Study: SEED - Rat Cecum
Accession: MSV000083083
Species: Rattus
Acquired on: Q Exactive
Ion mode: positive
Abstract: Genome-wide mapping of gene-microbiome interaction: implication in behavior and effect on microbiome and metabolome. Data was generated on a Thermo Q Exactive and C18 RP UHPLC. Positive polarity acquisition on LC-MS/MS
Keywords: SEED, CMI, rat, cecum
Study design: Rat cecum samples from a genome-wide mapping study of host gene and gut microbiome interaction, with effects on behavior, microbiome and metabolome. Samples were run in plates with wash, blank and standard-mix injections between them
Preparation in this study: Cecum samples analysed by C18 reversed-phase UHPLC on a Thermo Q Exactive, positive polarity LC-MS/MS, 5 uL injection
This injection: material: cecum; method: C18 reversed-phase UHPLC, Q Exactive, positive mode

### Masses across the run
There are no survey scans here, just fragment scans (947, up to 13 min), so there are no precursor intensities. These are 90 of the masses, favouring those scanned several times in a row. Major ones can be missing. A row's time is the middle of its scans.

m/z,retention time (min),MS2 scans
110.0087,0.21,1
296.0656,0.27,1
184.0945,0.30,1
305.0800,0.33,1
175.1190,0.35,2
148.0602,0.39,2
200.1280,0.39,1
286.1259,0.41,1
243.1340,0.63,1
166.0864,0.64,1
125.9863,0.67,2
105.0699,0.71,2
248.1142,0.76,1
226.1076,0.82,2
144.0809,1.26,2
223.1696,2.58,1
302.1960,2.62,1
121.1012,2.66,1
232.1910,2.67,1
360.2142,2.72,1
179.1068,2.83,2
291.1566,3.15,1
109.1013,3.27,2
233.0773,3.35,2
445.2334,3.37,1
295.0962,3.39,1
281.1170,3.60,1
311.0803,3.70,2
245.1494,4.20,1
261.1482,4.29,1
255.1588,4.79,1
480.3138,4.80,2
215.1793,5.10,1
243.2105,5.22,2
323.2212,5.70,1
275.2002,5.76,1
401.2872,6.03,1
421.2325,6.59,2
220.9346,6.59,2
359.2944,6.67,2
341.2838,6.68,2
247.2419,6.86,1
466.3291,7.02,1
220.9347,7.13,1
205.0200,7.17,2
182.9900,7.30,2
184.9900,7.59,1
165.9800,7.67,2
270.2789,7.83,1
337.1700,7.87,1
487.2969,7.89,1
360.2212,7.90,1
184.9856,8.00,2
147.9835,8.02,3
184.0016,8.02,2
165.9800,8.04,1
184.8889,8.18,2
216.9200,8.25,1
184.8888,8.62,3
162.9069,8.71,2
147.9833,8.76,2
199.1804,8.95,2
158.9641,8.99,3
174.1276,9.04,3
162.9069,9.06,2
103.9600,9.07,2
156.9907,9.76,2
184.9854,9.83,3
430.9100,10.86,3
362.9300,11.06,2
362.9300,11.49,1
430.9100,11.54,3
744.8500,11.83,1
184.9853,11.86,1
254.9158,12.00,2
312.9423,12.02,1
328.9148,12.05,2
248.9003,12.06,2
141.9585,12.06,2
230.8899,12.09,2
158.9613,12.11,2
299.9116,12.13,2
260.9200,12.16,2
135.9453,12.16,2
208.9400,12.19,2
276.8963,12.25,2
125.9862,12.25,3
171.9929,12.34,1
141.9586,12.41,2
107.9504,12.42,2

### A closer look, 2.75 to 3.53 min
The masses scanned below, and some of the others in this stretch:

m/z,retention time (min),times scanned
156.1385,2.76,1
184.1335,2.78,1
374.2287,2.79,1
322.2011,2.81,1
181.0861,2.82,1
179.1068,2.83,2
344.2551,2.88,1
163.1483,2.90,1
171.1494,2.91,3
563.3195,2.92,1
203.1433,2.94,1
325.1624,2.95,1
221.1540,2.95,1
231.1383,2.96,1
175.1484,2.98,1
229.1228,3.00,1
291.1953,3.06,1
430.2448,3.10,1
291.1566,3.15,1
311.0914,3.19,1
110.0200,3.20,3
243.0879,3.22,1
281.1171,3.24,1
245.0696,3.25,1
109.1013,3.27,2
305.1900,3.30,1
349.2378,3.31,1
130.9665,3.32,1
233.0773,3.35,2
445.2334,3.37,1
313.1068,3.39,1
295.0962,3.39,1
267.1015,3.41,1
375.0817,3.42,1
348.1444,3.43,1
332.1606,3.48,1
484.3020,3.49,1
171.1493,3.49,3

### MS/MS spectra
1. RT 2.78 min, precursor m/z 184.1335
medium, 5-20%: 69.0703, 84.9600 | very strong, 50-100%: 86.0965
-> Best ion formula, uncertain: C10H18NO2+. Estimated probability 0.72.
Peaks:
  m/z 86.0965 C5H12N+
  m/z 69.0703 C5H9+

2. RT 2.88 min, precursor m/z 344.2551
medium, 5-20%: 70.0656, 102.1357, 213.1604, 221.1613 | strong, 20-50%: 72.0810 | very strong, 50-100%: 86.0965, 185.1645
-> Ion C17H34N3O4+, likely [M+H]+ of C17H33N3O4; structure open. Estimated probability 0.98. Class: Polypeptides.
Peaks:
  m/z 213.1604 C11H21N2O2+
  m/z 185.1645 C10H21N2O+
  m/z 86.0965 C5H12N+
  m/z 72.0810 C4H10N+
  m/z 70.0656 C4H8N+
Ranked candidates for C17H33N3O4 [M+H]+:
  Val-Ile-Ile, CCC(C)C(NC(=O)C(NC(=O)C(N)C(C)C)C(C)CC)C(=O)O: 0.06
  Val-Ile-Leu, CCC(C)C(NC(=O)C(N)C(C)C)C(=O)NC(CC(C)C)C(=O)O: 0.04
  Val-Leu-Ile, CCC(C)C(NC(=O)C(CC(C)C)NC(=O)C(N)C(C)C)C(=O)O: 0.03
  not listed: 0.87

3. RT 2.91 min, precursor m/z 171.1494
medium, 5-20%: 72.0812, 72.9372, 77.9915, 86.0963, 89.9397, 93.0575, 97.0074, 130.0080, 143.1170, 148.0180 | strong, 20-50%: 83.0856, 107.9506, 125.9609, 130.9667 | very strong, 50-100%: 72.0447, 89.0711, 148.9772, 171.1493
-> Best ion formula, uncertain: C9H19N2O+.

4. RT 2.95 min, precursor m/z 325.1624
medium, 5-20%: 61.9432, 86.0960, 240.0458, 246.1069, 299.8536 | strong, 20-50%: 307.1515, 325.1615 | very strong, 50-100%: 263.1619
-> Best ion formula, uncertain: C15H26NaO6+. Estimated probability 0.58.
Peaks:
  m/z 325.1615 C15H26NaO6+ (precursor)
  m/z 307.1515 C15H24NaO5+
  m/z 263.1619 C14H24NaO3+

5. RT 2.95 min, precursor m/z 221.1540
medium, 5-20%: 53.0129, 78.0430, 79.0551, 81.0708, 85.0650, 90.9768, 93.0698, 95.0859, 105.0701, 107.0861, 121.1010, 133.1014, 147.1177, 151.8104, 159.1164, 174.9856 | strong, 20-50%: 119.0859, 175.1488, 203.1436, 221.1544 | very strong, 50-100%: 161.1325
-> Ion C14H21O2+, likely [M+H]+ of C14H20O2; structure open. Estimated probability 0.82.
Peaks:
  m/z 221.1544 C14H21O2+ (precursor)
  m/z 203.1436 C14H19O+
  m/z 175.1488 C13H19+
  m/z 161.1325 C12H17+
  m/z 159.1164 C12H15+
  m/z 147.1177 C11H15+
  m/z 133.1014 C10H13+
  m/z 121.1010 C9H13+
  m/z 119.0859 C9H11+
  m/z 107.0861 C8H11+
  m/z 105.0701 C8H9+
  m/z 95.0859 C7H11+
  m/z 93.0698 C7H9+
  m/z 85.0650 C5H9O+
  m/z 81.0708 C6H9+
  m/z 79.0551 C6H7+

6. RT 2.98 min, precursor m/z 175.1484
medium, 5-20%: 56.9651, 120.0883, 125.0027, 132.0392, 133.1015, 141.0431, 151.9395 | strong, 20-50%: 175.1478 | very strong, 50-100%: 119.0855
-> Best ion formula, uncertain: C13H19+. Estimated probability 0.73.
Peaks:
  m/z 175.1478 C13H19+ (precursor)
  m/z 133.1015 C10H13+
  m/z 119.0855 C9H11+

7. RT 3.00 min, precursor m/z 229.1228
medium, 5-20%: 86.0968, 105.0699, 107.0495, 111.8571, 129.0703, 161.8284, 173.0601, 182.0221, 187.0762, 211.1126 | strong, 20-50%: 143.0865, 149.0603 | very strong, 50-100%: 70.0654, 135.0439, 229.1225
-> Low-mass fragments fit 129.0703 C10H9+, 107.0495 C7H7O+, 105.0699 C8H9+, 86.0968 C5H12N+, 70.0654 C4H8N+. Often a marker: 70.0654 (proline immonium); isomers are possible.

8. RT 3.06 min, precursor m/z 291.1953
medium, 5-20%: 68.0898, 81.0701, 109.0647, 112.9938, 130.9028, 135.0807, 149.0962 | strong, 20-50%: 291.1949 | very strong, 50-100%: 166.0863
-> Best ion formula, uncertain: C18H27O3+. Much of the strong signal is not assigned to this ion.

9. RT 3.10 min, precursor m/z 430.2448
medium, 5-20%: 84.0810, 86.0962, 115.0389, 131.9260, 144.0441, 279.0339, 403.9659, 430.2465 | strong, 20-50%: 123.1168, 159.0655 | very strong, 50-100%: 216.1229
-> Likely COC(=O)CCC(=O)OCCN1C(C)(C)CC(OC(=O)CCC(=O)OC)CC1(C)C (C21H35NO8, [M+H]+). Estimated probability 0.75.
Peaks:
  m/z 430.2465 C21H36NO8+ (precursor)
  m/z 216.1229 C10H18NO4+
  m/z 159.0655 C7H11O4+ (*CCOC(=O)CCC(=O)OC)
  m/z 144.0441 C9H6NO+
  m/z 123.1168 C9H15+
  m/z 115.0389 C5H7O3+ (*C(=O)CCC(=O)OC)
  m/z 86.0962 C5H12N+
  m/z 84.0810 C5H10N+ tetrahydropyridinium (piperidine type)
Ranked candidates for C21H35NO8 [M+H]+:
  COC(=O)CCC(=O)OCCN1C(C)(C)CC(OC(=O)CCC(=O)OC)CC1(C)C: 0.75
  not listed: 0.25

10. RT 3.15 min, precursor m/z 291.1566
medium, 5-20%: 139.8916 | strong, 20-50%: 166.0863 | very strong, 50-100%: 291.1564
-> Best ion formula, uncertain: C15H24NaO4+. A better scan would help confirm this.

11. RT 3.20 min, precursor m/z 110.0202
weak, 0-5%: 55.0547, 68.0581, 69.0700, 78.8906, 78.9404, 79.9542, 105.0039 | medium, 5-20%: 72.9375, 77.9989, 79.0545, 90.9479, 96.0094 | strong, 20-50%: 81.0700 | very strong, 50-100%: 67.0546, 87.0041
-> Reads as inorganic or metal-containing ion. A better scan would help confirm this. Estimated probability 0.90.

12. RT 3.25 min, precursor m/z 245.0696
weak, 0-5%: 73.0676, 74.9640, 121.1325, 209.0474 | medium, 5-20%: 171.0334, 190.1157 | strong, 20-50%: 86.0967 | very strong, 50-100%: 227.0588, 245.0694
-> Reads as metal adduct ion. A better scan would help confirm this. Estimated probability 0.90.

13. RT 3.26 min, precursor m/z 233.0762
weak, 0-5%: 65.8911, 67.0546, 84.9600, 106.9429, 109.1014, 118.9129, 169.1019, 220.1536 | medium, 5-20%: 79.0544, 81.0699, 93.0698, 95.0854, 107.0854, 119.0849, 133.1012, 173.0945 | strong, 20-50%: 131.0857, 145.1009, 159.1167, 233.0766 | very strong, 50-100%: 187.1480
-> Low-mass fragments fit 133.1012 C10H13+, 131.0857 C10H11+, 119.0849 C9H11+, 107.0854 C8H11+, 93.0698 C7H9+, 81.0699 C6H9+, 79.0544 C6H7+.

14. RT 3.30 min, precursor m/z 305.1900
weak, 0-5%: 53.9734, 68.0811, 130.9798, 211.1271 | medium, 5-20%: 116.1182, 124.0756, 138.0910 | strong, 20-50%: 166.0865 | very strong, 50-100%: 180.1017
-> Low-mass fragments fit 116.1182 C5H14N3+.

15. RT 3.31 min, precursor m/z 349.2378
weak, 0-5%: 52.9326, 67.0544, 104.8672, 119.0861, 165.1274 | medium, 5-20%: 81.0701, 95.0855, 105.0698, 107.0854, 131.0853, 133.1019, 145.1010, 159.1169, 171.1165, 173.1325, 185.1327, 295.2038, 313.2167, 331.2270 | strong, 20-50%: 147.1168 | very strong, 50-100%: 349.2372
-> [M+H]+ of C21H32O4; a weak lead is Alfadolone, CC12CC(=O)C3C(CCC4CC(O)CCC43C)C1CCC2C(=O)CO or something close to it. Estimated probability 0.65.
Peaks:
  m/z 349.2372 C21H33O4+ (precursor)
  m/z 331.2270 C21H31O3+
  m/z 313.2167 C21H29O2+
  m/z 185.1327 C14H17+
  m/z 173.1325 C13H17+
  m/z 171.1165 C13H15+
  m/z 165.1274 C11H17O+
  m/z 159.1169 C12H15+
  m/z 147.1168 C11H15+
  m/z 145.1010 C11H13+
  m/z 133.1019 C10H13+
  m/z 131.0853 C10H11+
  m/z 119.0861 C9H11+
  m/z 107.0854 C8H11+
  m/z 105.0698 C8H9+
  m/z 95.0855 C7H11+
  m/z 81.0701 C6H9+
  m/z 67.0544 C5H7+
Ranked candidates for C21H32O4 [M+H]+:
  Alfadolone, CC12CC(=O)C3C(CCC4CC(O)CCC43C)C1CCC2C(=O)CO: 0.44
  CC(=O)C1(O)CCC2C3CCC4CC(O)CCC4(C)C3C(=O)CC21C: 0.20
  CC(=O)C1CCC2C3CCC4CC(O)C(O)CC4(C)C3C(=O)CC12C: 0.07
  not listed: 0.29

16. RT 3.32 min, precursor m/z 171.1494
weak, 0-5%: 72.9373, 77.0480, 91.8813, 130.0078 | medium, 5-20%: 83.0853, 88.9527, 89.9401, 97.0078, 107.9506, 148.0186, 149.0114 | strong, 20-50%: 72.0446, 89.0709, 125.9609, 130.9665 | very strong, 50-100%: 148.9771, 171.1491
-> Best ion formula, uncertain: C9H19N2O+. Much of the strong signal is not assigned to this ion.

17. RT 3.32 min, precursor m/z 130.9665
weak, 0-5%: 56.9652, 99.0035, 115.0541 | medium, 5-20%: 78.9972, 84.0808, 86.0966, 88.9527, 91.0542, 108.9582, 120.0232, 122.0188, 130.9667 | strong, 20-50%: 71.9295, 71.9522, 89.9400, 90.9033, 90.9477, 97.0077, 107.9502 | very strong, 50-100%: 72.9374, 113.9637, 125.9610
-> Reads as inorganic or metal-containing ion. Estimated probability 0.80.

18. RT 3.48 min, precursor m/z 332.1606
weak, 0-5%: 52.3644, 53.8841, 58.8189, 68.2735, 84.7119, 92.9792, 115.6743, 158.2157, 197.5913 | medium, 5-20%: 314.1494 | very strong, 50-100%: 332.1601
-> Best ion formula, uncertain: C17H22N3O4+. A better scan would help confirm this.

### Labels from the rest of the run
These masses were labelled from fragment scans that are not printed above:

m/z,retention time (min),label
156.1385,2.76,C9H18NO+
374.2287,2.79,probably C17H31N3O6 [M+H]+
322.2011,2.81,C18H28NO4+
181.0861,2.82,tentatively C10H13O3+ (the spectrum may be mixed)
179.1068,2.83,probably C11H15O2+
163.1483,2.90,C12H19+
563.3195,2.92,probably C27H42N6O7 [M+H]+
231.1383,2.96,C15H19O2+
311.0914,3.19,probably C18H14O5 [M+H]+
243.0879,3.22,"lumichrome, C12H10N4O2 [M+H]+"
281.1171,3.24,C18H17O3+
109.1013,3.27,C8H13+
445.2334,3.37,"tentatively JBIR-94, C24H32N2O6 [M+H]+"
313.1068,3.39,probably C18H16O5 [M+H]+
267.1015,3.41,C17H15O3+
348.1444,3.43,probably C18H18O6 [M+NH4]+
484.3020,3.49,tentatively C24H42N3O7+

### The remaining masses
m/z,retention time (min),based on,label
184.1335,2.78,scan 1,tentatively C10H18NO2+
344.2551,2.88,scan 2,probably C17H33N3O4 [M+H]+
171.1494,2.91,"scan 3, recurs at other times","tentatively C9H19N2O+ (perhaps background, or a peak's tail)"
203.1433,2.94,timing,probably [M+H-H2O]+ of the molecule that gives 221.1540 (C14H20O2)
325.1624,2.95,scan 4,tentatively C15H26NaO6+
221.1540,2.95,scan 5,probably C14H20O2 [M+H]+
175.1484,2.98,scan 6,tentatively C13H19+
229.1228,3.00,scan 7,unknown
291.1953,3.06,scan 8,tentatively C18H27O3+ (the spectrum may be mixed)
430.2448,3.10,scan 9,"likely COC(=O)CCC(=O)OCCN1C(C)(C)CC(OC(=O)CCC(=O)OC)CC1(C)C, C21H35NO8 [M+H]+, usually a lab contaminant"
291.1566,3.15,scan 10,tentatively C15H24NaO4+
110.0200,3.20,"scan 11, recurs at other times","probably an inorganic or metal-containing ion (perhaps background, or a peak's tail)"
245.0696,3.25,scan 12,probably a metal adduct ion
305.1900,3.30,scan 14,unknown
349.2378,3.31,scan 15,"tentatively Alfadolone or an isomer, C21H32O4 [M+H]+"
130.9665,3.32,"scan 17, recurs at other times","probably an inorganic or metal-containing ion (perhaps background, or a peak's tail)"
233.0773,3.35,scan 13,unknown
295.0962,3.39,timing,probably [M+H-H2O]+ of the molecule that gives 313.1068 (C18H16O5)
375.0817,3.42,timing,probably [M+2Na-H]+ of the molecule that gives 348.1444 (C18H18O6)
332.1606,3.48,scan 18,tentatively C17H22N3O4+
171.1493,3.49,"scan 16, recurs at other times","tentatively C9H19N2O+ (the spectrum may be mixed) (perhaps background, or a peak's tail)"

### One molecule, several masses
- At 2.95 min, 2 masses probably come from one molecule, C14H20O2: 221.1540 [M+H]+ and 203.1433 [M+H-H2O]+.
- At 3.39 min, 2 masses probably come from one molecule, C18H16O5: 313.1068 [M+H]+ and 295.0962 [M+H-H2O]+.
- At 3.43 min, 2 masses probably come from one molecule, C18H18O6: 348.1444 [M+NH4]+ and 375.0817 [M+2Na-H]+.